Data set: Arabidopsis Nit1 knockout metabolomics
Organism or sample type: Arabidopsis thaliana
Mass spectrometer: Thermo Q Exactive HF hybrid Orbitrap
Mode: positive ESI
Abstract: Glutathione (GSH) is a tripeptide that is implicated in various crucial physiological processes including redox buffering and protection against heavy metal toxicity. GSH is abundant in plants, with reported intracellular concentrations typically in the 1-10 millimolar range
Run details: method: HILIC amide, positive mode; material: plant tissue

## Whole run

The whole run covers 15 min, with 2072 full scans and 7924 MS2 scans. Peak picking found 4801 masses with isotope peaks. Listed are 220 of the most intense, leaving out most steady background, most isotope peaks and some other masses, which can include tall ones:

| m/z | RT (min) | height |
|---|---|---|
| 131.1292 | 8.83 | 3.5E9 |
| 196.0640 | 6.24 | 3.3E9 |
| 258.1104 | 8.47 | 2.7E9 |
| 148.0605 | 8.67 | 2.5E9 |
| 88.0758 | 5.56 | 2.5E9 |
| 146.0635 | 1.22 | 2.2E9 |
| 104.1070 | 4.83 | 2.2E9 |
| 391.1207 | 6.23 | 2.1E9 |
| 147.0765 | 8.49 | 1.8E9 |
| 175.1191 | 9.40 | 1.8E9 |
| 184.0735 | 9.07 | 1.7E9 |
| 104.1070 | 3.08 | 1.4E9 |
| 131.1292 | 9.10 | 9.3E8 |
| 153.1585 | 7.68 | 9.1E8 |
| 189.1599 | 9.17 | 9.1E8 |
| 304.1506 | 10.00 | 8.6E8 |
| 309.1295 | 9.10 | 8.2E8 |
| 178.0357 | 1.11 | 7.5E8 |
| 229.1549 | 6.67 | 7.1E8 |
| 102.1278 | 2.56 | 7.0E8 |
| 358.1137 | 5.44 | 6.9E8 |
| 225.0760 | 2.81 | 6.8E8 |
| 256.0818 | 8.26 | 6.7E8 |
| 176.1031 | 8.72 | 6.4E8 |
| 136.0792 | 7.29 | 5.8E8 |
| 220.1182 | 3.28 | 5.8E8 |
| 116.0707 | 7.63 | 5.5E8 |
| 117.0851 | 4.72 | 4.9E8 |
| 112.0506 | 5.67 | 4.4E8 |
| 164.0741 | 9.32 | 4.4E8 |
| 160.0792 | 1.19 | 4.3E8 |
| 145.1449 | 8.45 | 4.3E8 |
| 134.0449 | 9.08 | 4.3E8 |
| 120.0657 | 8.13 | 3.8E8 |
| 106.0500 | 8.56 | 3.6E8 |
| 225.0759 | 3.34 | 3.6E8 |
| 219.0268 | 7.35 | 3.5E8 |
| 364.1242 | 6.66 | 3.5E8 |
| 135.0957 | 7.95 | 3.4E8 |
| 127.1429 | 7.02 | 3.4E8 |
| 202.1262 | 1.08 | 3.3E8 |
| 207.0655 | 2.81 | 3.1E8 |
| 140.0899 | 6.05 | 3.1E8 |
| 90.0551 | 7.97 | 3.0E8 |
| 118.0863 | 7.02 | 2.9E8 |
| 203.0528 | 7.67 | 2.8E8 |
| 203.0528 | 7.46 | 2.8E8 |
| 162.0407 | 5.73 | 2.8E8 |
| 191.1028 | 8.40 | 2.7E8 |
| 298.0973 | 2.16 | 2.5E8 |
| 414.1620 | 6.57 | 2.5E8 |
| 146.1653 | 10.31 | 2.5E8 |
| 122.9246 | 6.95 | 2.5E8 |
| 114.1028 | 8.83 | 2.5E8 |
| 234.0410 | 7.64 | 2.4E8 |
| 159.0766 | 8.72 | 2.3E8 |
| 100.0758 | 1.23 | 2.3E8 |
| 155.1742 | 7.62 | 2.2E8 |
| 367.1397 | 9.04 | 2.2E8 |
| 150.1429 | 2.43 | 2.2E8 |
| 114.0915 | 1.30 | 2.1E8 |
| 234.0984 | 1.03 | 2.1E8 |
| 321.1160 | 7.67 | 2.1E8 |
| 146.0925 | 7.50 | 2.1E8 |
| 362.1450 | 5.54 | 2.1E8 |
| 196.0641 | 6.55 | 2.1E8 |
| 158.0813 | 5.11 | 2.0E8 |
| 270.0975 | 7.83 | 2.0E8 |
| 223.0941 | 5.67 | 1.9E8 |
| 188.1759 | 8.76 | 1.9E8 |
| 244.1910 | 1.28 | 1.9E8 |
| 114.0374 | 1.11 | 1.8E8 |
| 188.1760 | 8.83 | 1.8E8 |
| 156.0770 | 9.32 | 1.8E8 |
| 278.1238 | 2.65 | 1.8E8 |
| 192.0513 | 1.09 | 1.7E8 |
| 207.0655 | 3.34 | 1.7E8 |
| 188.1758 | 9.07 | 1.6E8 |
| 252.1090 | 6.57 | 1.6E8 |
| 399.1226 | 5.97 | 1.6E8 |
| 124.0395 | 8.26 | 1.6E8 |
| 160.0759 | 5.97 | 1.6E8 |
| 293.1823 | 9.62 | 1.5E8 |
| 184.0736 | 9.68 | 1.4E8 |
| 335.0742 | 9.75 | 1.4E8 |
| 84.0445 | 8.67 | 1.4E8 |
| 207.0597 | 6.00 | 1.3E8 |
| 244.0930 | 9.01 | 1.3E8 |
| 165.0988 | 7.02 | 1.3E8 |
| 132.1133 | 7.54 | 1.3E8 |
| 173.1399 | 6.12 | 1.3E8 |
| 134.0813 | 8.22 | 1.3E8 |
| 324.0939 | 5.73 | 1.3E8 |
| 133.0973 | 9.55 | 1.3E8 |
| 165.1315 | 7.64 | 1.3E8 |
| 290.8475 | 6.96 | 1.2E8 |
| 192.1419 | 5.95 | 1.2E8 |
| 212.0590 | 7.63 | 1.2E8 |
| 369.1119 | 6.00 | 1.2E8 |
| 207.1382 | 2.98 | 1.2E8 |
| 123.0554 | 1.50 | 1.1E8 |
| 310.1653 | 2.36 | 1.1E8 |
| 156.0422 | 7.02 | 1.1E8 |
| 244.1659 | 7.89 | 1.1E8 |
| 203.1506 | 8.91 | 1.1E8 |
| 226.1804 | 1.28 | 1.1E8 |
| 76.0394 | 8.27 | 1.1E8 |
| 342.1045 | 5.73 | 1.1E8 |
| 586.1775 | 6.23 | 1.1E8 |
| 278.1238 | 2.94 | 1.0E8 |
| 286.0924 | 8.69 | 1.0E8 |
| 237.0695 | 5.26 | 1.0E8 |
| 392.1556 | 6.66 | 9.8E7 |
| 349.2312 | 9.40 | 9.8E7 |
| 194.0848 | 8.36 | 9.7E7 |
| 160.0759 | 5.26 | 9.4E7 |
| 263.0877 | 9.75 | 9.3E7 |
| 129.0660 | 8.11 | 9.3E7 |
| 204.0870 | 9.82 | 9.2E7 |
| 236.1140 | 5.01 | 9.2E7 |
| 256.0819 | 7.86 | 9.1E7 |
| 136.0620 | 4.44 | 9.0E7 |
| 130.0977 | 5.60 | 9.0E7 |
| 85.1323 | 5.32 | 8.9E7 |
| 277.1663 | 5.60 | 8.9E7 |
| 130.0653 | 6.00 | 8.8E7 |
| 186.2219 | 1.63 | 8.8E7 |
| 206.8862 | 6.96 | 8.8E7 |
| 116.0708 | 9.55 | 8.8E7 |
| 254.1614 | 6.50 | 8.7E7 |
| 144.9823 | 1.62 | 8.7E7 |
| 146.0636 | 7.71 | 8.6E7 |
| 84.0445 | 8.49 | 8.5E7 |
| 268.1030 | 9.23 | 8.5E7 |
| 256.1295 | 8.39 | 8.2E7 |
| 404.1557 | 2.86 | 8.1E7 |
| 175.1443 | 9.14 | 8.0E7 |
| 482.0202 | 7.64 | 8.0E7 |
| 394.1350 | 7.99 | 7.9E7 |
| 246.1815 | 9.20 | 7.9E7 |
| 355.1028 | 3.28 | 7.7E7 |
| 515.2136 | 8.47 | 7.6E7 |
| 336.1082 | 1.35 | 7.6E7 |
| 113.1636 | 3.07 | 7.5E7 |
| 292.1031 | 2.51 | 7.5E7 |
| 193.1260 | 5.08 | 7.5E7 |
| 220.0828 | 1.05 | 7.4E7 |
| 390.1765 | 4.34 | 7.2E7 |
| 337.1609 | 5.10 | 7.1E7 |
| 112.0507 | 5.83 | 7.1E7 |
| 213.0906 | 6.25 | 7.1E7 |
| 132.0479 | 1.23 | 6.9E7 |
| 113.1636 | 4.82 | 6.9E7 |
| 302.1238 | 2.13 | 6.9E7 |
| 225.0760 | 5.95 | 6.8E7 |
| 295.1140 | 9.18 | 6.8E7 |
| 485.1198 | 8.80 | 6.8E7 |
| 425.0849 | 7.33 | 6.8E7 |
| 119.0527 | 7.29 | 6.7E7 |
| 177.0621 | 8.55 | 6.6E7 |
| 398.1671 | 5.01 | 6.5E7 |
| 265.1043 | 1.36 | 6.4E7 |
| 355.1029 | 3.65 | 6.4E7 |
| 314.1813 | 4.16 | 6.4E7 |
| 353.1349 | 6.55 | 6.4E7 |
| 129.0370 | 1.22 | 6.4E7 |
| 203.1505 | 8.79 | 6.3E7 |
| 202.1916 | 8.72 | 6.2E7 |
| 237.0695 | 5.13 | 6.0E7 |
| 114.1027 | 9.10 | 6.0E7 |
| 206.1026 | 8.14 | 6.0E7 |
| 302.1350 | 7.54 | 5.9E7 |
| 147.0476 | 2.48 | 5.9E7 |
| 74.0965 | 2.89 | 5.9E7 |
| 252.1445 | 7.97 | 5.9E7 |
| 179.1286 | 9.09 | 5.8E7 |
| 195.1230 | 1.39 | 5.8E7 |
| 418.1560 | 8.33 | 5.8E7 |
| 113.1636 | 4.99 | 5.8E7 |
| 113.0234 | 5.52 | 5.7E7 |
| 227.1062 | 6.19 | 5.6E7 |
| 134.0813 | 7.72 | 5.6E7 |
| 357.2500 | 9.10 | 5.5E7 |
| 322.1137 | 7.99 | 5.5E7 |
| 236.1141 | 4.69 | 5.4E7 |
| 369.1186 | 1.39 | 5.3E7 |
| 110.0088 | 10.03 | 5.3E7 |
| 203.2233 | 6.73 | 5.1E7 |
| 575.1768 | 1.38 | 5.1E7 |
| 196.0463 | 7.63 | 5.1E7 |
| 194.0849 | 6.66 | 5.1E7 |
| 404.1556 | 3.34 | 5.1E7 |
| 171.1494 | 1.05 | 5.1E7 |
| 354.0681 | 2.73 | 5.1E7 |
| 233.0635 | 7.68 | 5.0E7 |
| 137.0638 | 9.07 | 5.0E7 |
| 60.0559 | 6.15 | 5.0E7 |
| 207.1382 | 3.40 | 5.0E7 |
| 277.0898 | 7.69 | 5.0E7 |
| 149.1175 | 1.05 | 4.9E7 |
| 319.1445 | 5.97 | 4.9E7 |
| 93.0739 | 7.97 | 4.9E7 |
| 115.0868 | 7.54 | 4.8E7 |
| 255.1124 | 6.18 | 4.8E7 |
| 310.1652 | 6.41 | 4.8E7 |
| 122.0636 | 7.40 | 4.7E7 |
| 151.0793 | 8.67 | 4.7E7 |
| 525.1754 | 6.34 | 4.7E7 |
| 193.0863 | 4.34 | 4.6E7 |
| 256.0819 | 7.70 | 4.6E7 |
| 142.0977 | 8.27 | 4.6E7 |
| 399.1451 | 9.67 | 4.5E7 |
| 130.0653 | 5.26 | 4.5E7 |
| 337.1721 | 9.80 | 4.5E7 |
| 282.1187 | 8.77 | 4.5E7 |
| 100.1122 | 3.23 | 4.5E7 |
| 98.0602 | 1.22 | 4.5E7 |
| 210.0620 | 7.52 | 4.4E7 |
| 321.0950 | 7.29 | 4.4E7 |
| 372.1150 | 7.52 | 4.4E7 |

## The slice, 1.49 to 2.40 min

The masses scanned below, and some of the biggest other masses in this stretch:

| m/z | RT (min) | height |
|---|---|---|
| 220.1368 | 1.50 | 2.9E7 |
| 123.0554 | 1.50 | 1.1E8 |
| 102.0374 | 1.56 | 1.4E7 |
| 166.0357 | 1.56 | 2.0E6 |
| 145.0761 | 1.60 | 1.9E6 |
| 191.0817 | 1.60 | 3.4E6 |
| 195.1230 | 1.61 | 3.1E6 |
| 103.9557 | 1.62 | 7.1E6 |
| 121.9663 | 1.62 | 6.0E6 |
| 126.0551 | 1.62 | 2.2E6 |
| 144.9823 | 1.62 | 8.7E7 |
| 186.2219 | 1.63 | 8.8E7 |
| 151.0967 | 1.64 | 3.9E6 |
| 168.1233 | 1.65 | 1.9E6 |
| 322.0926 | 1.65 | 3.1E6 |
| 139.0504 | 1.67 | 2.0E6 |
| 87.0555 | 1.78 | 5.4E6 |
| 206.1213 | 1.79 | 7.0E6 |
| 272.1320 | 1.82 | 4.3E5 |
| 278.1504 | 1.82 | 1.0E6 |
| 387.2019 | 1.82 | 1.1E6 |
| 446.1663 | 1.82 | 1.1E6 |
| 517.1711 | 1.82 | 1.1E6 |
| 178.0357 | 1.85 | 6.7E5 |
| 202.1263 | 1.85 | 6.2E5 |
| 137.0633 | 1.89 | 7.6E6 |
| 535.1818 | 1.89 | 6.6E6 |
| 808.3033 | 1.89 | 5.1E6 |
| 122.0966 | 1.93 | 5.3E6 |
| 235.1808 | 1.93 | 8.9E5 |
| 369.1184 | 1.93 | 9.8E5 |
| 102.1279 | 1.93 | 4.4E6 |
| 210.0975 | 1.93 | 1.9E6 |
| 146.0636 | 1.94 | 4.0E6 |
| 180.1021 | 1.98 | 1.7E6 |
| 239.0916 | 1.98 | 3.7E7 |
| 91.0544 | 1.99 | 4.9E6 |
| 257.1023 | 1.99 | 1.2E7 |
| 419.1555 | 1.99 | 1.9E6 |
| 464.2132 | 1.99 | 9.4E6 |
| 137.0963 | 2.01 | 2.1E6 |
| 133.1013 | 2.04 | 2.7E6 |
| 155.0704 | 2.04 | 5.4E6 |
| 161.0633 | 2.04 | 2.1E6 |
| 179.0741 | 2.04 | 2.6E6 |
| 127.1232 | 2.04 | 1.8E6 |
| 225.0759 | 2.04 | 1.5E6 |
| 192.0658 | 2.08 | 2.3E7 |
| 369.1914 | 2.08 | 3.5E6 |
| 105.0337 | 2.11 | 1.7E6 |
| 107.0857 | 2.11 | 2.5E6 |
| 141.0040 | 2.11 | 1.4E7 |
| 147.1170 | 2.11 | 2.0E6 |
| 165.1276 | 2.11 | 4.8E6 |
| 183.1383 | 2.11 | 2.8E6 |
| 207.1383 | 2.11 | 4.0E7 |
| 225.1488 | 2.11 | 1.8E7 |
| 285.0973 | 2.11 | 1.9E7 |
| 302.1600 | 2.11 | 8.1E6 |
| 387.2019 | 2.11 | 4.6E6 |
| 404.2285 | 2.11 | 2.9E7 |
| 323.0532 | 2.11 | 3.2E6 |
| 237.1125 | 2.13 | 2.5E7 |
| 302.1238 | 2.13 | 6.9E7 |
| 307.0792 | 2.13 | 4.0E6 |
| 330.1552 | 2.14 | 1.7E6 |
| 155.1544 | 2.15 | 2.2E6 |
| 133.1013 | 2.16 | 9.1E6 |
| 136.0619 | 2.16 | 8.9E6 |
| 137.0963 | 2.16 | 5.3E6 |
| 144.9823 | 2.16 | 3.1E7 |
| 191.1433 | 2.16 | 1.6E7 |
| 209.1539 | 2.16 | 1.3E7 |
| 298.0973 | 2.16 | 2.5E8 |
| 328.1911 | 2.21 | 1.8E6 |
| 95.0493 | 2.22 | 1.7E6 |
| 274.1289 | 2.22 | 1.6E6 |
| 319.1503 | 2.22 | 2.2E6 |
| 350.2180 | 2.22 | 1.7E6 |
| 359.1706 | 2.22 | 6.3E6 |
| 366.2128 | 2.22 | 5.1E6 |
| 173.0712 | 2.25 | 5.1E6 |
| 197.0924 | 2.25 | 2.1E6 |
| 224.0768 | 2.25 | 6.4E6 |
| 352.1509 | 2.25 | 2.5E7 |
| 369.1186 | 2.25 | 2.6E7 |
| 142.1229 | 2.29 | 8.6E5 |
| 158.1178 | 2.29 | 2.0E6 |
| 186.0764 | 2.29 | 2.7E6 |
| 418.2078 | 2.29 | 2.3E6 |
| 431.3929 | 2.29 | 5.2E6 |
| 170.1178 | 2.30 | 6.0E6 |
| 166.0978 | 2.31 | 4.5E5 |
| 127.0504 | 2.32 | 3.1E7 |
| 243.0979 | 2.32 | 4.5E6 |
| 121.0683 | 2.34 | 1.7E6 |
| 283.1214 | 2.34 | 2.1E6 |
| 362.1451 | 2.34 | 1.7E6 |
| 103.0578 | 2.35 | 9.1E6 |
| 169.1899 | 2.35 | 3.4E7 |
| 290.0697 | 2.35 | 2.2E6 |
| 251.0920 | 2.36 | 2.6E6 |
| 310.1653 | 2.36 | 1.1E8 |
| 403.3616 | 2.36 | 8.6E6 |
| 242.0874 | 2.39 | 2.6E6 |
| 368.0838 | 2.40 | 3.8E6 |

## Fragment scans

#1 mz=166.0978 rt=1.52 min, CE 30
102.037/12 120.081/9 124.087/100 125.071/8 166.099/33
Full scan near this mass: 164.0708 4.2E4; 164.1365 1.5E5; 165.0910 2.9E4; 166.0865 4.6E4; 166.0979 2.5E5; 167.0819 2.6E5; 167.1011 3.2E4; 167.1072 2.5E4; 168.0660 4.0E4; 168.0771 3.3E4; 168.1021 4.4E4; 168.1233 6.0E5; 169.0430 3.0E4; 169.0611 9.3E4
Ion C8H12N3O+, likely [M+H]+ of C8H11N3O; structure open. (p = 0.85).
Fragment ions: 124.087 C6H10N3+ (C2H2O lost) | 125.071 C6H9N2O+ (C2H3N lost) | 166.099 C8H12N3O+ (precursor)

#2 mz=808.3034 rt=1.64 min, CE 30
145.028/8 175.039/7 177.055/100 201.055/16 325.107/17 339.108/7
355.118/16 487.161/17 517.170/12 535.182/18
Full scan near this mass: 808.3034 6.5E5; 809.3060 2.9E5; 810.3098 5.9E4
Ion C38H50NO18+, likely [M+NH4]+ of C38H46O18; structure open. (p = 0.96).
Fragment ions: 145.028 C9H5O2+ | 175.039 C10H7O3+ | 177.055 C10H9O3+ | 201.055 C12H9O3+ | 325.107 C19H17O5+ | 339.108 C16H19O8+ | 355.118 C20H19O6+ | 487.161 C25H27O10+ | 517.170 C26H29O11+ | 535.182 C26H31O12+

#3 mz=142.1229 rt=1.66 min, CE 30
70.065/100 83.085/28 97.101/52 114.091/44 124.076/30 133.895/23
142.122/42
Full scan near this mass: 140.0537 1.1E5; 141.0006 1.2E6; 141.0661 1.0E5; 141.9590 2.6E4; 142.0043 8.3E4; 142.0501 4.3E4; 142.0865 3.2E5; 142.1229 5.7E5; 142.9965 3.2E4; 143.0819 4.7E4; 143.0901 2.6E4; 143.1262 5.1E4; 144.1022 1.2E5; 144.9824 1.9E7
The ion is C8H16NO+. (p = 1.00).
Possible structures for C8H17NO2 [M+H-H2O]+ (probability): Pregabalin, CC(C)CC(CN)CC(=O)O (0.14) | other (0.86)
Fragment ions: 70.065 C4H8N+ (C4H8O lost) | 83.085 C6H11+ (C2H5NO lost) | 97.101 C7H13+ (CH3NO lost) | 114.091 C6H12NO+ (C2H4 lost) | 142.122 C8H16NO+ (precursor)

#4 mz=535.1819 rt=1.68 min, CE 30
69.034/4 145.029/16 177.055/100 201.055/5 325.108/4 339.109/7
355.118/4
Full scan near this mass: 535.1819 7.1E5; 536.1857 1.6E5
Appears at about the same time as scan 2, whose fragments include this mass, so it may be a piece broken off in the ion source. Going by this scan only: The ion is C26H31O12+. (p = 0.99).
Fragment ions: 145.029 C9H5O2+ | 177.055 C10H9O3+ | 201.055 C12H9O3+ | 325.108 C19H17O5+ | 339.109 C16H19O8+ | 355.118 C20H19O6+

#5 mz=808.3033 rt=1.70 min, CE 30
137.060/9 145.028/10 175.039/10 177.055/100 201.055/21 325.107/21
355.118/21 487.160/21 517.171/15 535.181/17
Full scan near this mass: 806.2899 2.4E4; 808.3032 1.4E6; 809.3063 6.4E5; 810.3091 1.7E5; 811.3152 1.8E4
Ion C38H50NO18+, likely [M+NH4]+ of C38H46O18; structure open. (p = 0.96).
Fragment ions: 137.060 C8H9O2+ | 145.028 C9H5O2+ | 175.039 C10H7O3+ | 177.055 C10H9O3+ | 201.055 C12H9O3+ | 325.107 C19H17O5+ | 355.118 C20H19O6+ | 487.160 C25H27O10+ | 517.171 C26H29O11+ | 535.181 C26H31O12+

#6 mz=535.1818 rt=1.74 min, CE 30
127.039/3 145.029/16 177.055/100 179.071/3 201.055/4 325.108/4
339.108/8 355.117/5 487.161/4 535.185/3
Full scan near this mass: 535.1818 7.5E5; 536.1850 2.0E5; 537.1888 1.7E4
Appears at about the same time as scan 2, whose fragments include this mass, so it may be a piece broken off in the ion source. Going by this scan only: The ion is C26H31O12+. (p = 0.99).
Fragment ions: 145.029 C9H5O2+ | 177.055 C10H9O3+ | 325.108 C19H17O5+ | 339.108 C16H19O8+ | 355.117 C20H19O6+ | 535.185 C26H31O12+ (precursor)

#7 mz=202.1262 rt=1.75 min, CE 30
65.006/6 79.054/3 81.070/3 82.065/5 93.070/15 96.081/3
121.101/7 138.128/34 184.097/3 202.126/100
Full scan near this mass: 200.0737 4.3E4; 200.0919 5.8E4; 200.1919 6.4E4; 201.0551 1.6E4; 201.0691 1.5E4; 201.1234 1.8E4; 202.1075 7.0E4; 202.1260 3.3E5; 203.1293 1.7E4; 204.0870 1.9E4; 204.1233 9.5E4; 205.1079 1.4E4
[M+H]+ of C10H19NOS: 9-methanesulfinylnonanenitrile, C[S+]([O-])CCCCCCCCC#N, or an isomer much like it. (p = 0.91). Class: Sulfoxides.
Possible structures for C10H19NOS [M+H]+ (probability): 9-methanesulfinylnonanenitrile, C[S+]([O-])CCCCCCCCC#N (0.46) | other (0.54)
Fragment ions: 65.006 CH5OS+ | 79.054 C6H7+ | 81.070 C6H9+ | 82.065 C5H8N+ | 93.070 C7H9+ | 96.081 C6H10N+ | 121.101 C9H13+ | 138.128 C9H16N+ (CH4OS lost) | 202.126 C10H20NOS+ (precursor)

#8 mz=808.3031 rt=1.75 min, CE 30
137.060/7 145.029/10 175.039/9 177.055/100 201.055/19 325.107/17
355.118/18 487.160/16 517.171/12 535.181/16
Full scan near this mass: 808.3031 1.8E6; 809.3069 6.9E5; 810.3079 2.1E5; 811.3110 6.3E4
Ion C38H50NO18+, likely [M+NH4]+ of C38H46O18; structure open. (p = 0.96).
Fragment ions: 137.060 C8H9O2+ | 145.029 C9H5O2+ | 175.039 C10H7O3+ | 177.055 C10H9O3+ | 201.055 C12H9O3+ | 325.107 C19H17O5+ | 355.118 C20H19O6+ | 487.160 C25H27O10+ | 517.171 C26H29O11+ | 535.181 C26H31O12+

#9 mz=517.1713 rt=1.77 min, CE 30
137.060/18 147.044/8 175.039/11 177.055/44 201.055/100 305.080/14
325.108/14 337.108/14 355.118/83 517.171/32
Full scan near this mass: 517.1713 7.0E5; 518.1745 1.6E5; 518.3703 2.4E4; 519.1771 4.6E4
The ion is C26H29O11+. (p = 1.00).
Fragment ions: 137.060 C8H9O2+ | 147.044 C9H7O2+ | 175.039 C10H7O3+ | 177.055 C10H9O3+ | 201.055 C12H9O3+ | 325.108 C19H17O5+ | 337.108 C20H17O5+ | 355.118 C20H19O6+ | 517.171 C26H29O11+ (precursor)

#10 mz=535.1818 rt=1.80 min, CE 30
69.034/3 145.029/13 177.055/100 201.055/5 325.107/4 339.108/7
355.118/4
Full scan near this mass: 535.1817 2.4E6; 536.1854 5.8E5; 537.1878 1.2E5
Appears at about the same time as scan 2, whose fragments include this mass, so it may be a piece formed before the scan. Without that clue: The ion is C26H31O12+. (p = 0.99).
Fragment ions: 145.029 C9H5O2+ | 177.055 C10H9O3+ | 201.055 C12H9O3+ | 339.108 C16H19O8+

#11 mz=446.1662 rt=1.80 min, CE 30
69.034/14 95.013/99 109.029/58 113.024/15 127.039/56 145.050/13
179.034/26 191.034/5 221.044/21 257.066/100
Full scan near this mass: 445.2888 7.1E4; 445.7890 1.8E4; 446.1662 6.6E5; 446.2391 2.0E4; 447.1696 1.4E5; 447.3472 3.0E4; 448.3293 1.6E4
Ion C19H28NO11+, likely [M+NH4]+ of C19H24O11; structure open. (p = 0.98).
Fragment ions: 69.034 C4H5O+ | 95.013 C5H3O2+ | 109.029 C6H5O2+ | 113.024 C5H5O3+ | 127.039 C6H7O3+ | 145.050 C6H9O4+ | 179.034 C9H7O4+ | 191.034 C10H7O4+ | 221.044 C11H9O5+ | 257.066 C11H13O7+

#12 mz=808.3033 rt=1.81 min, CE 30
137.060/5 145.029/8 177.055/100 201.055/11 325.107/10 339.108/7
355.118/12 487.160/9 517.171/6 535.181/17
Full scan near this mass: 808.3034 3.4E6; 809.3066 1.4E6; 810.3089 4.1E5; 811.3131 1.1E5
Ion C38H50NO18+, likely [M+NH4]+ of C38H46O18; structure open. (p = 0.96).
Fragment ions: 137.060 C8H9O2+ | 145.029 C9H5O2+ | 177.055 C10H9O3+ | 201.055 C12H9O3+ | 325.107 C19H17O5+ | 339.108 C16H19O8+ | 355.118 C20H19O6+ | 487.160 C25H27O10+ | 517.171 C26H29O11+ | 535.181 C26H31O12+

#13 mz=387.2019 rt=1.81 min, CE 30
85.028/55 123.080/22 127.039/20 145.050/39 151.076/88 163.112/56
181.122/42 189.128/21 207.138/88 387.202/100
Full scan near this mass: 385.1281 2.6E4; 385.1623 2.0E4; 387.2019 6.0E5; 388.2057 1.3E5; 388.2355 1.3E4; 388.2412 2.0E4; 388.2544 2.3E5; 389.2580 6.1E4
The ion is C19H31O8+. (p = 0.98).
Fragment ions: 85.028 C4H5O2+ | 123.080 C8H11O+ | 127.039 C6H7O3+ | 145.050 C6H9O4+ | 151.076 C9H11O2+ | 163.112 C11H15O+ | 181.122 C11H17O2+ | 189.128 C13H17O+ | 207.138 C13H19O2+ | 387.202 C19H31O8+ (precursor)

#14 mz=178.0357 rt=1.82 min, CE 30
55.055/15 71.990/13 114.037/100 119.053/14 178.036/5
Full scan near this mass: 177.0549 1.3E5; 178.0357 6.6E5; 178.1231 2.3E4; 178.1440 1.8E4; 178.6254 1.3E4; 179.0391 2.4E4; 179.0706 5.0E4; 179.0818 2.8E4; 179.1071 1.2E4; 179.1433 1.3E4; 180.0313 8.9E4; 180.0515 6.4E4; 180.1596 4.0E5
sulforaphane, C6H11NOS2, [M+H]+, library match (level 2). SMILES CS(=O)CCCCN=C=S No standard was run, so an isomer is possible.
Fragment ions: 55.055 C4H7+ | 71.990 C2H2NS+ | 114.037 C5H8NS+ (*CCCCN=C=S) | 119.053 C5H11OS+ (*CCCCS(C)=O) | 178.036 C6H12NOS2+ (precursor)

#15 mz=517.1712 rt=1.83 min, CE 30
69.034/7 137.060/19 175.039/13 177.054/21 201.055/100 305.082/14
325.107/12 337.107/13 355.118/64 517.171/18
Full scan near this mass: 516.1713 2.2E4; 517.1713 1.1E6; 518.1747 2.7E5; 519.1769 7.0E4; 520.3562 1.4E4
The ion is C26H29O11+. (p = 1.00).
Fragment ions: 69.034 C4H5O+ | 137.060 C8H9O2+ | 175.039 C10H7O3+ | 177.054 C10H9O3+ | 201.055 C12H9O3+ | 305.082 C19H13O4+ | 325.107 C19H17O5+ | 337.107 C20H17O5+ | 355.118 C20H19O6+ | 517.171 C26H29O11+ (precursor)

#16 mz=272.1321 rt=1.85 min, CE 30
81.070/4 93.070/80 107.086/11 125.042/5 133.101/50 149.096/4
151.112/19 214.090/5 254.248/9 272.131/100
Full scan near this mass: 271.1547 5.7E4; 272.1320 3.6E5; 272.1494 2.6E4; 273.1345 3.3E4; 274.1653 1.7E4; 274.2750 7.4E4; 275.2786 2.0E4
Best ion formula, uncertain: C13H22NO3S+. (p = 0.78).
Fragment ions: 81.070 C6H9+ | 93.070 C7H9+ | 107.086 C8H11+ | 125.042 C7H9S+ | 133.101 C10H13+ | 149.096 C10H13O+ | 151.112 C10H15O+ | 214.090 C10H16NO2S+ (C3H6O lost) | 272.131 C13H22NO3S+ (precursor)

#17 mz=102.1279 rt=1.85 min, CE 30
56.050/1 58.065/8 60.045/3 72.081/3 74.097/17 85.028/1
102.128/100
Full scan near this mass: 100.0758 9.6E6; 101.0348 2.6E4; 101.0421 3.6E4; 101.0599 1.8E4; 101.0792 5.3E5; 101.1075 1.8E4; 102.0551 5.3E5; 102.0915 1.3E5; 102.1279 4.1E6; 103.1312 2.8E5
Ion C6H16N+, likely [M+H]+ of C6H15N; structure open. (p = 0.91).
Possible structures for C6H15N [M+H]+ (probability): Triethylamine, CCN(CC)CC (0.45) | other (0.55)
Fragment ions: 58.065 C3H8N+ (C3H8 lost) | 72.081 C4H10N+ (C2H6 lost) | 74.097 C4H12N+ (C2H4 lost) | 102.128 C6H16N+ (precursor)

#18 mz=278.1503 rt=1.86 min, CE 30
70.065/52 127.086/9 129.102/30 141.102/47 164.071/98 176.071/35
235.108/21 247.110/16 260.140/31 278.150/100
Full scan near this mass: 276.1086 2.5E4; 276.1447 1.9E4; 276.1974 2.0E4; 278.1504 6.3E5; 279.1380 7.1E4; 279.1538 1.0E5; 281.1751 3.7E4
Ion C14H20N3O3+, likely [M+H]+ of C14H19N3O3; structure open. (p = 0.92).
Fragment ions: 70.065 C4H8N+ | 127.086 C6H11N2O+ | 129.102 C6H13N2O+ | 141.102 C7H13N2O+ | 164.071 C9H10NO2+ | 176.071 C10H10NO2+ | 235.108 C12H15N2O3+ (C2H5N lost) | 260.140 C14H18N3O2+ (H2O lost) | 278.150 C14H20N3O3+ (precursor)

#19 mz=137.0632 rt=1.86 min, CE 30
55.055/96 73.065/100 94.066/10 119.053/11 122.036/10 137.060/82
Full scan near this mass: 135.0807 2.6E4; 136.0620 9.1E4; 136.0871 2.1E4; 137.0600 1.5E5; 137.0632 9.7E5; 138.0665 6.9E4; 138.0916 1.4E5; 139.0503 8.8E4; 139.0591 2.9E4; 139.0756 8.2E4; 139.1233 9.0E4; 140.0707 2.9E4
Ion C5H13O2S+, likely [M+H]+ of C5H12O2S; structure open. (p = 0.99).
Fragment ions: 55.055 C4H7+ | 73.065 C4H9O+ (CH4OS lost) | 119.053 C5H11OS+ (H2O lost)

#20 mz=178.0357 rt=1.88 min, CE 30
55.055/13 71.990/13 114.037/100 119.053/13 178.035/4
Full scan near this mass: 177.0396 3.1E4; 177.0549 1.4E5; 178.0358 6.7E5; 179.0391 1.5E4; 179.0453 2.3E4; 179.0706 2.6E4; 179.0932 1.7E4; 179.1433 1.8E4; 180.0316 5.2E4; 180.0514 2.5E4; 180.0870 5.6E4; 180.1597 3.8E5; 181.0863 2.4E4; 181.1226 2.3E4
C6H11NOS2, seen as [M+H]+. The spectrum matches sulforaphane, CS(=O)CCCCN=C=S (MSI level 2). Compound class: Organosulfur compounds > Sulfoxides.
Fragment ions: 55.055 C4H7+ | 71.990 C2H2NS+ | 114.037 C5H8NS+ (*CCCCN=C=S) | 119.053 C5H11OS+ (*CCCCS(C)=O) | 178.035 C6H12NOS2+ (precursor)

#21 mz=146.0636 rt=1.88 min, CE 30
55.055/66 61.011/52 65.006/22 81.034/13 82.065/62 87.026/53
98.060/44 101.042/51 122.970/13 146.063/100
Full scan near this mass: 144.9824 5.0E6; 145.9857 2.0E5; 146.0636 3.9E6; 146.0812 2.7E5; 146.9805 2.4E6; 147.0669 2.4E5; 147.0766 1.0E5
The ion is C6H12NOS+. (p = 1.00). Class: Sulfoxides.
Fragment ions: 55.055 C4H7+ (C2H5NOS lost) | 61.011 C2H5S+ (C4H7NO lost) | 65.006 CH5OS+ (C5H7N lost) | 81.034 C5H5O+ | 82.065 C5H8N+ (CH4OS lost) | 87.026 C4H7S+ (C2H5NO lost) | 98.060 C5H8NO+ (CH4S lost) | 101.042 C5H9S+ (CH3NO lost) | 146.063 C6H12NOS+ (precursor)

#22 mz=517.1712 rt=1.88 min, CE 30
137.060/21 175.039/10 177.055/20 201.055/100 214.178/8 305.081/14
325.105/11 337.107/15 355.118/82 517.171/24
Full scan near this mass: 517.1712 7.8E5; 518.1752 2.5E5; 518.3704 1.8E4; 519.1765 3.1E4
The ion is C26H29O11+. (p = 1.00).
Fragment ions: 137.060 C8H9O2+ | 175.039 C10H7O3+ | 177.055 C10H9O3+ | 201.055 C12H9O3+ | 305.081 C19H13O4+ | 337.107 C20H17O5+ | 355.118 C20H19O6+ | 517.171 C26H29O11+ (precursor)

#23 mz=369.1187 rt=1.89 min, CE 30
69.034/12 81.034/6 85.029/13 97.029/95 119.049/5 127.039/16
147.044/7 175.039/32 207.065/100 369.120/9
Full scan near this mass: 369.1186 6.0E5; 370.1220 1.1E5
The ion is C17H21O9+. (p = 1.00).
Fragment ions: 69.034 C4H5O+ | 81.034 C5H5O+ | 85.029 C4H5O2+ | 97.029 C5H5O2+ | 119.049 C8H7O+ | 127.039 C6H7O3+ | 147.044 C9H7O2+ | 175.039 C10H7O3+ | 207.065 C11H11O4+ | 369.120 C17H21O9+ (precursor)

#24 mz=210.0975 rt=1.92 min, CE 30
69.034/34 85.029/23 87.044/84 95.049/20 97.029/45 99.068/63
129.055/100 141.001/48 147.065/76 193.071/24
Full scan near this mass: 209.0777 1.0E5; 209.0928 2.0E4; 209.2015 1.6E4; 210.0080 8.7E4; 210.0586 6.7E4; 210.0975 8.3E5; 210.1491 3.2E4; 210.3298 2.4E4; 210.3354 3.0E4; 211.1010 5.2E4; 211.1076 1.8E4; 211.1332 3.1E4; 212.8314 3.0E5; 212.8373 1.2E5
The ion is C7H16NO6+. (p = 0.99).
Fragment ions: 69.034 C4H5O+ | 85.029 C4H5O2+ | 87.044 C4H7O2+ | 95.049 C6H7O+ | 97.029 C5H5O2+ | 129.055 C6H9O3+ | 147.065 C6H11O4+ (CH5NO2 lost) | 193.071 C7H13O6+ (NH3 lost)

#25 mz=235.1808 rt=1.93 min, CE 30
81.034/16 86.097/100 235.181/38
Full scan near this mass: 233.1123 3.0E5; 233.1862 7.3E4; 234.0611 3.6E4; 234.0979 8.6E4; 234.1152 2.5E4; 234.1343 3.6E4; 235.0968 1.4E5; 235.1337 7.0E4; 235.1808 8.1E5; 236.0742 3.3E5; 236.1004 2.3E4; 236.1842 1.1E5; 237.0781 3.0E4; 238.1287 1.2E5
Ion C14H23N2O+, likely [M+H]+ of C14H22N2O; structure open. (p = 0.98). Class: Benzene and substituted derivatives.
Fragment ions: 81.034 C5H5O+ | 86.097 C5H12N+ | 235.181 C14H23N2O+ (precursor)

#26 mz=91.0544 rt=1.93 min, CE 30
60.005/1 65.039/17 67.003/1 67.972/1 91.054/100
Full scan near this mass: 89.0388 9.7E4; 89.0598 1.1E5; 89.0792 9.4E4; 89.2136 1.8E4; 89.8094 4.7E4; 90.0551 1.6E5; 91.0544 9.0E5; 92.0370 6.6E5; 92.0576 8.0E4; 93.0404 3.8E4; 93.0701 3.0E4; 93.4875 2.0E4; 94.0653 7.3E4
The ion is C7H7+. (p = 0.96).
Fragment ions: 65.039 C5H5+ (C2H2 lost) | 91.054 C7H7+ (precursor)

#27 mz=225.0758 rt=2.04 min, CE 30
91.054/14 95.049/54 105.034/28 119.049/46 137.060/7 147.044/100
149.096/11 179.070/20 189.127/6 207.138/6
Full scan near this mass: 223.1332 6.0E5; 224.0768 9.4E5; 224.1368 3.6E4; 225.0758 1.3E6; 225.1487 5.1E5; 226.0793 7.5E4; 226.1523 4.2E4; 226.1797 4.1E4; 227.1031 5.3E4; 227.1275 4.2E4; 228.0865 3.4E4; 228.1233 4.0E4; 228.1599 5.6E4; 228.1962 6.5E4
Ion C11H13O5+, likely [M+H]+ of C11H12O5; structure open. (p = 0.80).
Fragment ions: 91.054 C7H7+ | 95.049 C6H7O+ | 105.034 C7H5O+ | 119.049 C8H7O+ | 137.060 C8H9O2+ (C3H4O3 lost) | 147.044 C9H7O2+ (C2H6O3 lost) | 179.070 C10H11O3+ (CH2O2 lost)

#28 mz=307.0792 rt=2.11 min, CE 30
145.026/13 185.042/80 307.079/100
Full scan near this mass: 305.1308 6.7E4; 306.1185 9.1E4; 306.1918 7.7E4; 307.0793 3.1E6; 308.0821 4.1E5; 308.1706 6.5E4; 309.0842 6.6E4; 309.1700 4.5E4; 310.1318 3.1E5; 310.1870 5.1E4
Best ion formula, uncertain: C13H16NaO7+. (p = 0.66).
Possible structures for C13H16O7 [M+Na]+ (probability): Benzoyl-beta-D-glucoside, O=C(OC1OC(CO)C(O)C(O)C1O)c1ccccc1 (0.13) | Helicin, O=Cc1ccccc1OC1OC(CO)C(O)C(O)C1O (0.06) | other (0.81)
Fragment ions: 145.026 C7H6NaO2+ | 185.042 C6H10NaO5+ | 307.079 C13H16NaO7+ (precursor)

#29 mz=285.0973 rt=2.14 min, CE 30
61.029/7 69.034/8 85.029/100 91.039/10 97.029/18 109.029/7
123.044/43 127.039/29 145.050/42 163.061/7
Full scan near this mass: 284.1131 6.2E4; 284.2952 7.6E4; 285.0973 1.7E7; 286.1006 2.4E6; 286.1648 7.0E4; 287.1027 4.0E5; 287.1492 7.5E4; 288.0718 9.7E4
Comes out with scan 28, and together they fit one molecule, C13H16O7, as [M+Na]+ there and [M+H]+ here. Tentatively Benzoyl-beta-D-glucoside, O=C(OC1OC(CO)C(O)C(O)C1O)c1ccccc1 or a related isomer (C13H16O7, [M+H]+). (p = 0.64). Class: Organooxygen compounds.
Fragment ions: 61.029 C2H5O2+ | 69.034 C4H5O+ | 85.029 C4H5O2+ | 91.039 C3H7O3+ | 97.029 C5H5O2+ | 109.029 C6H5O2+ | 123.044 C7H7O2+ | 127.039 C6H7O3+ | 145.050 C6H9O4+ | 163.061 C6H11O5+

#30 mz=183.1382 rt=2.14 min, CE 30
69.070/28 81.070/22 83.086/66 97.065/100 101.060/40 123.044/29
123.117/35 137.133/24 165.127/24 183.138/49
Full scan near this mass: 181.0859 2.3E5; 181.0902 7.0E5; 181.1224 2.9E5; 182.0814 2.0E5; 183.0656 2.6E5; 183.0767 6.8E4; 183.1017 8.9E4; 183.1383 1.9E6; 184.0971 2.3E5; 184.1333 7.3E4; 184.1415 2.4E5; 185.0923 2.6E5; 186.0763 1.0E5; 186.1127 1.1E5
The ion is C11H19O2+. (p = 1.00).
Fragment ions: 69.070 C5H9+ | 81.070 C6H9+ | 83.086 C6H11+ | 97.065 C6H9O+ (C5H10O lost) | 101.060 C5H9O2+ (C6H10 lost) | 123.117 C9H15+ (C2H4O2 lost) | 137.133 C10H17+ (CH2O2 lost) | 165.127 C11H17O+ (H2O lost) | 183.138 C11H19O2+ (precursor)

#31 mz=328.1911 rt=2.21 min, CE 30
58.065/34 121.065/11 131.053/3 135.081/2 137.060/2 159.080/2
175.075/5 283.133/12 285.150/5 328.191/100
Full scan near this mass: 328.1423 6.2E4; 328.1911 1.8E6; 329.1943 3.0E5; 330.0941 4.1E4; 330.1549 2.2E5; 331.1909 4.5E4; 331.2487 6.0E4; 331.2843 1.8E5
Ion C20H26NO3+, likely [M]+ of C20H26NO3; structure open. (p = 0.98). Class: Isoquinolines and derivatives.
Possible structures for C20H26NO3 [M]+ (probability): COc1ccc(CC2c3cc(O)c(OC)cc3CC[N+]2(C)C)cc1 (0.11) | COc1ccc(CC2c3cc(OC)c(O)cc3CC[N+]2(C)C)cc1 (in silico) (0.05) | other (0.84)
Fragment ions: 58.065 C3H8N+ | 121.065 C8H9O+ | 135.081 C9H11O+ | 137.060 C8H9O2+ | 159.080 C11H11O+ | 175.075 C11H11O2+ | 283.133 C18H19O3+ (C2H7N lost) | 285.150 C18H21O3+ (C2H5N lost) | 328.191 C20H26NO3+ (precursor)

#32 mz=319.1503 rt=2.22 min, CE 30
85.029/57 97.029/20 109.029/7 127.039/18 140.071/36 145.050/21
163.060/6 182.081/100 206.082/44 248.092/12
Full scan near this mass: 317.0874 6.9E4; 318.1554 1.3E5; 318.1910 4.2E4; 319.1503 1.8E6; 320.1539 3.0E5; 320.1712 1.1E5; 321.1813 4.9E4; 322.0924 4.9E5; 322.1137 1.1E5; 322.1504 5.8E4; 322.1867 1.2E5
Ion C13H23N2O7+, likely [M+NH4]+ of C13H19NO7; structure open. (p = 0.92).
Possible structures for C13H19NO7 [M+NH4]+ (probability): CCC1=C(C)C(=O)N(C2OC(CO)C(O)C(O)C2O)C1=O (0.41) | other (0.59)
Fragment ions: 85.029 C4H5O2+ | 97.029 C5H5O2+ | 109.029 C6H5O2+ | 127.039 C6H7O3+ | 140.071 C7H10NO2+ | 145.050 C6H9O4+ | 163.060 C6H11O5+ | 182.081 C9H12NO3+ | 206.082 C11H12NO3+ | 248.092 C13H14NO4+

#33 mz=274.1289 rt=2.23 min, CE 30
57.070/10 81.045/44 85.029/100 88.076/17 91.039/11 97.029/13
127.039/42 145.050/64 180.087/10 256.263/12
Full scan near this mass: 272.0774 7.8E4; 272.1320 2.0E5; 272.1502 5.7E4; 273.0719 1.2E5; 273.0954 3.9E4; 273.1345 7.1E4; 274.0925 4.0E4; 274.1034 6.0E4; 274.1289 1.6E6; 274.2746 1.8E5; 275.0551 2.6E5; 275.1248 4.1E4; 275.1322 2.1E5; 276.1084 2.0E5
Tentatively phenylglucoside, OCC1OC(Oc2ccccc2)C(O)C(O)C1O or a related isomer (C12H16O6, [M+NH4]+). (p = 0.51). Class: Phenol ethers.
Fragment ions: 57.070 C4H9+ | 85.029 C4H5O2+ | 91.039 C3H7O3+ | 97.029 C5H5O2+ | 127.039 C6H7O3+ | 145.050 C6H9O4+ | 180.087 C6H14NO5+ (C6H6O lost)

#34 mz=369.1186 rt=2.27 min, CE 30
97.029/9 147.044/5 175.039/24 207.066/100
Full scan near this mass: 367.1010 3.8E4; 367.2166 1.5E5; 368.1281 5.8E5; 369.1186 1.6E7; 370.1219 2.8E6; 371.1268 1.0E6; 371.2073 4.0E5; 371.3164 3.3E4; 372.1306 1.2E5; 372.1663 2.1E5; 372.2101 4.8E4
The ion is C17H21O9+. (p = 1.00). Class: Cinnamic acids and derivatives.
Fragment ions: 97.029 C5H5O2+ | 147.044 C9H7O2+ | 175.039 C10H7O3+ | 207.066 C11H11O4+

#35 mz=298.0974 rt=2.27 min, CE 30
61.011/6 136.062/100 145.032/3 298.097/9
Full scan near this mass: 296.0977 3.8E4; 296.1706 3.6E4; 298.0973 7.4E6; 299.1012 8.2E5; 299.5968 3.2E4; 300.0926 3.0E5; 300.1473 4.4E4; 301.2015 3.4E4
[M+H]+, C11H15N5O3S, CSCC1OC(n2cnc3c(N)ncnc32)C(O)C1O, 5'-methylthioadenosine [level 2]. Class: 5-deoxyribonucleosides.
Fragment ions: 61.011 C2H5S+ | 136.062 C5H6N5+ protonated adenine | 145.032 C6H9O2S+ | 298.097 C11H16N5O3S+ (precursor)

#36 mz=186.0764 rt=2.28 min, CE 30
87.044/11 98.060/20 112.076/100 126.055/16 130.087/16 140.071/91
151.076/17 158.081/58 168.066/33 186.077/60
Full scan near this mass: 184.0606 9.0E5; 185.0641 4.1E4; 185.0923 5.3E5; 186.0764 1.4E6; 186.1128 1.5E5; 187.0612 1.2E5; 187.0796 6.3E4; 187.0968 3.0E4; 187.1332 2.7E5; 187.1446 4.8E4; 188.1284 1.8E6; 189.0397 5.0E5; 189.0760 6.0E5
The ion is C8H12NO4+. (p = 0.99).
Fragment ions: 87.044 C4H7O2+ (C4H5NO2 lost) | 98.060 C5H8NO+ (C3H4O3 lost) | 112.076 C6H10NO+ (C2H2O3 lost) | 126.055 C6H8NO2+ (C2H4O2 lost) | 130.087 C6H12NO2+ (C2O2 lost) | 140.071 C7H10NO2+ (CH2O2 lost) | 158.081 C7H12NO3+ (CO lost) | 168.066 C8H10NO3+ (H2O lost) | 186.077 C8H12NO4+ (precursor)

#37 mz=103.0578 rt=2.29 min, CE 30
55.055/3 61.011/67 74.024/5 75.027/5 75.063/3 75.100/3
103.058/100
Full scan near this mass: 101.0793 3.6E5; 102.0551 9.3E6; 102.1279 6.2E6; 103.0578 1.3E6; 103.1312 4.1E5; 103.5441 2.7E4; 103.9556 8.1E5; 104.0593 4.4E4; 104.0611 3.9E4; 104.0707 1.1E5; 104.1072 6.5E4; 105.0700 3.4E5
The ion is C5H11S+. (p = 1.00).
Possible structures for C5H12OS [M+H-H2O]+ (probability): 4-methylsulanylbutan-2-ol, CSCCC(C)O (0.21) | 4-(Methylthio)butanol, CSCCCCO (0.07) | other (0.72)
Fragment ions: 55.055 C4H7+ (CH4S lost) | 61.011 C2H5S+ (C3H6 lost) | 75.027 C3H7S+ (C2H4 lost) | 103.058 C5H11S+ (precursor)

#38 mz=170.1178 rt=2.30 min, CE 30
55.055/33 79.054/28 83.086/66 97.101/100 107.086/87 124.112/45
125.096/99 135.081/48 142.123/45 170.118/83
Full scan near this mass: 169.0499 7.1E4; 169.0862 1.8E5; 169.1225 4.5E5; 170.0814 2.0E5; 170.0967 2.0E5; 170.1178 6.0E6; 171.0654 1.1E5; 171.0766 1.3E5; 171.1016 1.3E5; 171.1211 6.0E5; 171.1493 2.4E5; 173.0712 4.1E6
The ion is C9H16NO2+. (p = 1.00).
Fragment ions: 55.055 C4H7+ | 79.054 C6H7+ (C3H9NO2 lost) | 83.086 C6H11+ (C3H5NO2 lost) | 97.101 C7H13+ (C2H3NO2 lost) | 107.086 C8H11+ (CH5NO2 lost) | 124.112 C8H14N+ (CH2O2 lost) | 125.096 C8H13O+ (CH3NO lost) | 135.081 C9H11O+ (H2O + NH3 lost) | 142.123 C8H16NO+ (CO lost) | 170.118 C9H16NO2+ (precursor)

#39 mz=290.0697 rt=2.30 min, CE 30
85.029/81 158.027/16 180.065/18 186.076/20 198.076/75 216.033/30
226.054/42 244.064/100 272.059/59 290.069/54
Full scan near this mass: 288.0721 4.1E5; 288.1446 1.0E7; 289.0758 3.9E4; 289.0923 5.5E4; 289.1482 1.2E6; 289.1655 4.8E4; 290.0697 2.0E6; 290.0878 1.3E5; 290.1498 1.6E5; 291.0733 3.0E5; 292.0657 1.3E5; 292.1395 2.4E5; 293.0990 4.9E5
Ion C11H16NO6S+, likely [M+H]+ of C11H15NO6S; structure open. (p = 0.88).
Fragment ions: 85.029 C4H5O2+ | 158.027 C6H8NO2S+ | 180.065 C9H10NO3+ | 186.076 C8H12NO4+ | 198.076 C9H12NO4+ (C2H4O2S lost) | 216.033 C8H10NO4S+ (C3H6O2 lost) | 226.054 C10H12NO3S+ (CH2O2 + H2O lost) | 244.064 C10H14NO4S+ (CH2O2 lost) | 272.059 C11H14NO5S+ (H2O lost) | 290.069 C11H16NO6S+ (precursor)

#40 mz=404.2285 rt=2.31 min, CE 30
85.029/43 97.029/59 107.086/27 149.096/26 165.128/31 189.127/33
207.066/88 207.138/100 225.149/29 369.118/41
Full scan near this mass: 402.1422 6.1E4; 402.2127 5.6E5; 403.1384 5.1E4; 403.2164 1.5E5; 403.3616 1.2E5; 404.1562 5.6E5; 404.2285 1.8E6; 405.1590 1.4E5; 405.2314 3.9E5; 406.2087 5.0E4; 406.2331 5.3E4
Ion C19H34NO8+, likely [M+NH4]+ of C19H30O8; structure open. (p = 0.99).
Possible structures for C19H30O8 [M+NH4]+ (probability): CC(=O)C=CC12OC1(C)CC(OC1OC(CO)C(O)C(O)C1O)CC2(C)C (0.09) | Sonchuionoside C, CC(=O)C=CC1=C(C)C(O)C(OC2OC(CO)C(O)C(O)C2O)CC1(C)C (0.03) | other (0.88)
Fragment ions: 85.029 C4H5O2+ | 97.029 C5H5O2+ | 107.086 C8H11+ | 149.096 C10H13O+ | 165.128 C11H17O+ | 189.127 C13H17O+ | 207.066 C11H11O4+ | 207.138 C13H19O2+ | 225.149 C13H21O3+

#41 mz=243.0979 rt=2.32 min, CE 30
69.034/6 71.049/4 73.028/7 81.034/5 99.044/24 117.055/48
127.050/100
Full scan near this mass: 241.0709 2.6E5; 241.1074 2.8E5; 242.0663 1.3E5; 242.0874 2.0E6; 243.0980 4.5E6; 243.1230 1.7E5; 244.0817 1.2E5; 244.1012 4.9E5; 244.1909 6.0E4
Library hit: Thymidine; C10H14N2O5; [M+H]+; c1(O)nc(=O)n(C2CC(O)C(CO)O2)cc1C. (Pyrimidine nucleosides).
Fragment ions: 69.034 C4H5O+ | 71.049 C4H7O+ | 73.028 C3H5O2+ | 81.034 C5H5O+ | 99.044 C5H7O2+ | 117.055 C5H9O3+ (*C1CC(O)C(CO)O1) | 127.050 C5H7N2O2+ (*n1cc(C)c(O)nc1=O)

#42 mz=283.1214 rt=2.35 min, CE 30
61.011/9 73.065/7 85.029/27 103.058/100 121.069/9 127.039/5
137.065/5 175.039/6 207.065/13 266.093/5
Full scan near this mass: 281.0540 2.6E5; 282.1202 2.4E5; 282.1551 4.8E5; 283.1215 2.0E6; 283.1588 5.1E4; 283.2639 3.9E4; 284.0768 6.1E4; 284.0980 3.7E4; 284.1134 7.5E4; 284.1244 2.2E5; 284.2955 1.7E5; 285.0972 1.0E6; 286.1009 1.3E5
Ion C11H23O6S+, likely [M+H]+ of C11H22O6S; structure open. (p = 0.99).
Possible structures for C11H22O6S [M+H]+ (probability): CSCCCCOC1OC(CO)C(O)C(O)C1O (in silico) (0.12) | other (0.88)
Fragment ions: 61.011 C2H5S+ | 73.065 C4H9O+ | 85.029 C4H5O2+ | 103.058 C5H11S+ | 121.069 C5H13OS+ | 127.039 C6H7O3+

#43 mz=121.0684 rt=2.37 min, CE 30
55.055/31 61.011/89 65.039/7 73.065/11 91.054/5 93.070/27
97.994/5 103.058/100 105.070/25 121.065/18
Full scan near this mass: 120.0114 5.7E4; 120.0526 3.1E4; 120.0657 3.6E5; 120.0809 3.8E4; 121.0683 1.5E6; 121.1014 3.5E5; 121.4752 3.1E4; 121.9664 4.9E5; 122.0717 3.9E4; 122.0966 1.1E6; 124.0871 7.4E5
Ion C5H13OS+, likely [M+H]+ of C5H12OS; structure open. (p = 1.00). Class: Organooxygen compounds.
Possible structures for C5H12OS [M+H]+ (probability): 4-methylsulanylbutan-2-ol, CSCCC(C)O (0.45) | other (0.55)
Fragment ions: 55.055 C4H7+ | 61.011 C2H5S+ (C3H8O lost) | 73.065 C4H9O+ (CH4S lost) | 103.058 C5H11S+ (H2O lost)

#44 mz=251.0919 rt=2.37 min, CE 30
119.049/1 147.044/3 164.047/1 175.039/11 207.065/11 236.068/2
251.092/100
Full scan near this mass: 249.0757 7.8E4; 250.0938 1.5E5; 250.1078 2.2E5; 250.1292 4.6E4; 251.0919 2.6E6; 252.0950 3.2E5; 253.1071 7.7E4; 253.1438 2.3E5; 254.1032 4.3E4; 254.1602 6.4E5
The ion is C13H15O5+. (p = 1.00).
Fragment ions: 119.049 C8H7O+ | 147.044 C9H7O2+ | 175.039 C10H7O3+ (C3H8O2 lost) | 207.065 C11H11O4+ (C2H4O lost) | 236.068 C12H12O5+• | 251.092 C13H15O5+ (precursor)

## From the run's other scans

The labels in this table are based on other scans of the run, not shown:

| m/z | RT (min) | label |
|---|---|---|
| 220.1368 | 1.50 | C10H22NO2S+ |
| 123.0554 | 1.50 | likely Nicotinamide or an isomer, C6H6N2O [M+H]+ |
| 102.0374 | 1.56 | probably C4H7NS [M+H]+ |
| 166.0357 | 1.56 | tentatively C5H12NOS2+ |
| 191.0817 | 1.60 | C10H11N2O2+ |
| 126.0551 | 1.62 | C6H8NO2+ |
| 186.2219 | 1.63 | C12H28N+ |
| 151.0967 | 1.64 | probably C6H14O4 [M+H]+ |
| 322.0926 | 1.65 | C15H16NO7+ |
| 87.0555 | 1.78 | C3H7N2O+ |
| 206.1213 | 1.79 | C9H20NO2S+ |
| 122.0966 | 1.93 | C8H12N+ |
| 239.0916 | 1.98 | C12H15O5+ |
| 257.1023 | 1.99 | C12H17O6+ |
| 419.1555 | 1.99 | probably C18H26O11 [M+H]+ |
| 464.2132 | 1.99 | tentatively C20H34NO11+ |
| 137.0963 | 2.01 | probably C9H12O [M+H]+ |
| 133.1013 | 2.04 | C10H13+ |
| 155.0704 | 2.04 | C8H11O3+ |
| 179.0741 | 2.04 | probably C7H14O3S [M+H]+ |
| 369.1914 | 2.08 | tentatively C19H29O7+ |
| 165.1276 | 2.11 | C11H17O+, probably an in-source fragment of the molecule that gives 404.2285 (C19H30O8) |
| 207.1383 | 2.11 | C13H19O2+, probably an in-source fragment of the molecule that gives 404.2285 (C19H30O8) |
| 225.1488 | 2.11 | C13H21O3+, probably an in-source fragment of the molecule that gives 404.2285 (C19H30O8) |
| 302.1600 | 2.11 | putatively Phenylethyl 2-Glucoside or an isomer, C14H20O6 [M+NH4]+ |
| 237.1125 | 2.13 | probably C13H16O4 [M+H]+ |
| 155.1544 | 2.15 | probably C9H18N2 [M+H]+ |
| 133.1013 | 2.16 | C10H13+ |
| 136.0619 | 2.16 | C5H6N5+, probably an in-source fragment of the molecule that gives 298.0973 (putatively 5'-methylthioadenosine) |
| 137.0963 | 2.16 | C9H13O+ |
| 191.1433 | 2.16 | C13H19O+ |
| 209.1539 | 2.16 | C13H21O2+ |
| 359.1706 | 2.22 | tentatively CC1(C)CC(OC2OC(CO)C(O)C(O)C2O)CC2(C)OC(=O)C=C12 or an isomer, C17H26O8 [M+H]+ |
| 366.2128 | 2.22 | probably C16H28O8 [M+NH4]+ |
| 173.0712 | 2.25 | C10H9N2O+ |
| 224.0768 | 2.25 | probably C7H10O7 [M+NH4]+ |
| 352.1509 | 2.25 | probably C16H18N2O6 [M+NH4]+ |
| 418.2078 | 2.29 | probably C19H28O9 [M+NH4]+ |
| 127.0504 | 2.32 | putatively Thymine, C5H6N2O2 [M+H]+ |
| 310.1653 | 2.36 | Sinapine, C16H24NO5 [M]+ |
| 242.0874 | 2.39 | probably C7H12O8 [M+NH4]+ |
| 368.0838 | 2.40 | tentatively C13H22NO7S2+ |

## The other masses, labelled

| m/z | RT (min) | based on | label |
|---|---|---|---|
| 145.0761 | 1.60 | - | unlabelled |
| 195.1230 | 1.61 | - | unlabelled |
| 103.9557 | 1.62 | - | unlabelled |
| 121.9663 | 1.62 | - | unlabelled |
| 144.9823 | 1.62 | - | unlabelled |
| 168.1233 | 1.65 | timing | probably [M+NH4]+ of the molecule that gives 151.0967 (C6H14O4) |
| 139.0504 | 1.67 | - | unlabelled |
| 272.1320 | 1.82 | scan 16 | tentatively C13H22NO3S+ |
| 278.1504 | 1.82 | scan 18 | probably C14H19N3O3 [M+H]+ |
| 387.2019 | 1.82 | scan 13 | C19H31O8+ |
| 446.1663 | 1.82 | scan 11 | probably C19H24O11 [M+NH4]+ |
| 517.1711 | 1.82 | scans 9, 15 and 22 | C26H29O11+ |
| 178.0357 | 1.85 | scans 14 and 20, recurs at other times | putatively sulforaphane, C6H11NOS2 [M+H]+ (perhaps background, or a peak's tail) |
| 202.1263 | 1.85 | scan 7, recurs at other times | 9-methanesulfinylnonanenitrile or an isomer, C10H19NOS [M+H]+ (perhaps background, or a peak's tail) |
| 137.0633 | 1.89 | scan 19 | probably C5H12O2S [M+H]+ |
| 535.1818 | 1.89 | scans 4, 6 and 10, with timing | C26H31O12+, probably an in-source fragment of the molecule that gives 808.3033 (C38H46O18) |
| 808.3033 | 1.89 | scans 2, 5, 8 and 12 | probably C38H46O18 [M+NH4]+ |
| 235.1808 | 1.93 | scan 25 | probably C14H22N2O [M+H]+ |
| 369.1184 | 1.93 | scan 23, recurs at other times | C17H21O9+ (perhaps background, or a peak's tail) |
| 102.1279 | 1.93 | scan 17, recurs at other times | probably C6H15N [M+H]+ (perhaps background, or a peak's tail) |
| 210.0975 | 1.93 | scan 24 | C7H16NO6+ |
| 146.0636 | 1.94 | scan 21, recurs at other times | C6H12NOS+ (perhaps background, or a peak's tail) |
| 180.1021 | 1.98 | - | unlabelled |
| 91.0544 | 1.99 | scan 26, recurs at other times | C7H7+ (perhaps background, or a peak's tail) |
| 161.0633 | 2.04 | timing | probably [M+H-H2O]+ of the molecule that gives 179.0741 (C7H14O3S) |
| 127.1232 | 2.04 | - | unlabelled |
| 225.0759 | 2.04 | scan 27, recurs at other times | probably C11H12O5 [M+H]+ (perhaps background, or a peak's tail) |
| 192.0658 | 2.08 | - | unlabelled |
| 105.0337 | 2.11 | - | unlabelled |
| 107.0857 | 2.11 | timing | probably an in-source fragment of the molecule that gives 404.2285 (C19H30O8) |
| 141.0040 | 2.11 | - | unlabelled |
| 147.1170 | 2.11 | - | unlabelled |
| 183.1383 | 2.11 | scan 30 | C11H19O2+ |
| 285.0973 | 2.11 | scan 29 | tentatively Benzoyl-beta-D-glucoside or an isomer, C13H16O7 [M+H]+ |
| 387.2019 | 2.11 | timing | probably [M+H]+ of the molecule that gives 404.2285 (C19H30O8) |
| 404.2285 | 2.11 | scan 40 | probably C19H30O8 [M+NH4]+ |
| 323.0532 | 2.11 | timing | probably [M+K]+ of the molecule that gives 285.0973 (tentatively Benzoyl-beta-D-glucoside or an isomer) |
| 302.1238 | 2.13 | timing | probably [M+NH4]+ of the molecule that gives 285.0973 (tentatively Benzoyl-beta-D-glucoside or an isomer) |
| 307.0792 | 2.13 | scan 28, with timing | probably [M+Na]+ of the molecule that gives 285.0973 (tentatively Benzoyl-beta-D-glucoside or an isomer) |
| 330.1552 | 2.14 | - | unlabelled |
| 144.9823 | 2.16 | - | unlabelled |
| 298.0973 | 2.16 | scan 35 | putatively 5'-methylthioadenosine, C11H15N5O3S [M+H]+ |
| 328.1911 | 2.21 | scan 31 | probably C20H26NO3 [M]+ |
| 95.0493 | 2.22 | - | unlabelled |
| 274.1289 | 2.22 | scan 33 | tentatively phenylglucoside or an isomer, C12H16O6 [M+NH4]+ |
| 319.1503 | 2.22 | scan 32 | probably C13H19NO7 [M+NH4]+ |
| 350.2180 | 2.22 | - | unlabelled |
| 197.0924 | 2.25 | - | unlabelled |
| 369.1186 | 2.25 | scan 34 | C17H21O9+ |
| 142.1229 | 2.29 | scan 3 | C8H16NO+ |
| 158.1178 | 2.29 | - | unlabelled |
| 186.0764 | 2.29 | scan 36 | C8H12NO4+ |
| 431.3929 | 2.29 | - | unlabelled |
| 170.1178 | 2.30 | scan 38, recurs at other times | C9H16NO2+ (perhaps background, or a peak's tail) |
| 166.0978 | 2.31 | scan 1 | probably C8H11N3O [M+H]+ |
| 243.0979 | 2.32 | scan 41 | putatively Thymidine, C10H14N2O5 [M+H]+ |
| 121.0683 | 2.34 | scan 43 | probably C5H12OS [M+H]+ |
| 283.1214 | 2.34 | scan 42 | probably C11H22O6S [M+H]+ |
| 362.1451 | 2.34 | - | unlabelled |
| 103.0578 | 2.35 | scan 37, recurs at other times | C5H11S+ (perhaps background, or a peak's tail) |
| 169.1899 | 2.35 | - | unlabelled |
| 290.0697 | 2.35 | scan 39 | probably C11H15NO6S [M+H]+ |
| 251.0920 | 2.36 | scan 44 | C13H15O5+ |
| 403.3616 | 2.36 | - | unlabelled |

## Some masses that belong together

- At 1.64 min, 2 masses probably come from one molecule, C6H14O4: 151.0967 [M+H]+ and 168.1233 [M+NH4]+.
- At 1.89 min, 2 masses probably come from one molecule, C38H46O18: 808.3033 [M+NH4]+ and 535.1818 fragment.
- At 2.04 min, 2 masses probably come from one molecule, C7H14O3S: 179.0741 [M+H]+ and 161.0633 [M+H-H2O]+.
- At 2.11 min, 4 masses probably come from one molecule, tentatively Benzoyl-beta-D-glucoside or an isomer (C13H16O7): 285.0973 [M+H]+, 307.0792 [M+Na]+, 302.1238 [M+NH4]+ and 323.0532 [M+K]+.
- At 2.11 min, 6 masses probably come from one molecule, C19H30O8: 404.2285 [M+NH4]+, 387.2019 [M+H]+, 107.0857 fragment, 165.1276 fragment, 207.1383 fragment and 225.1488 fragment.
- At 2.16 min, 2 masses probably come from one molecule, putatively 5'-methylthioadenosine (C11H15N5O3S): 298.0973 [M+H]+ and 136.0619 fragment.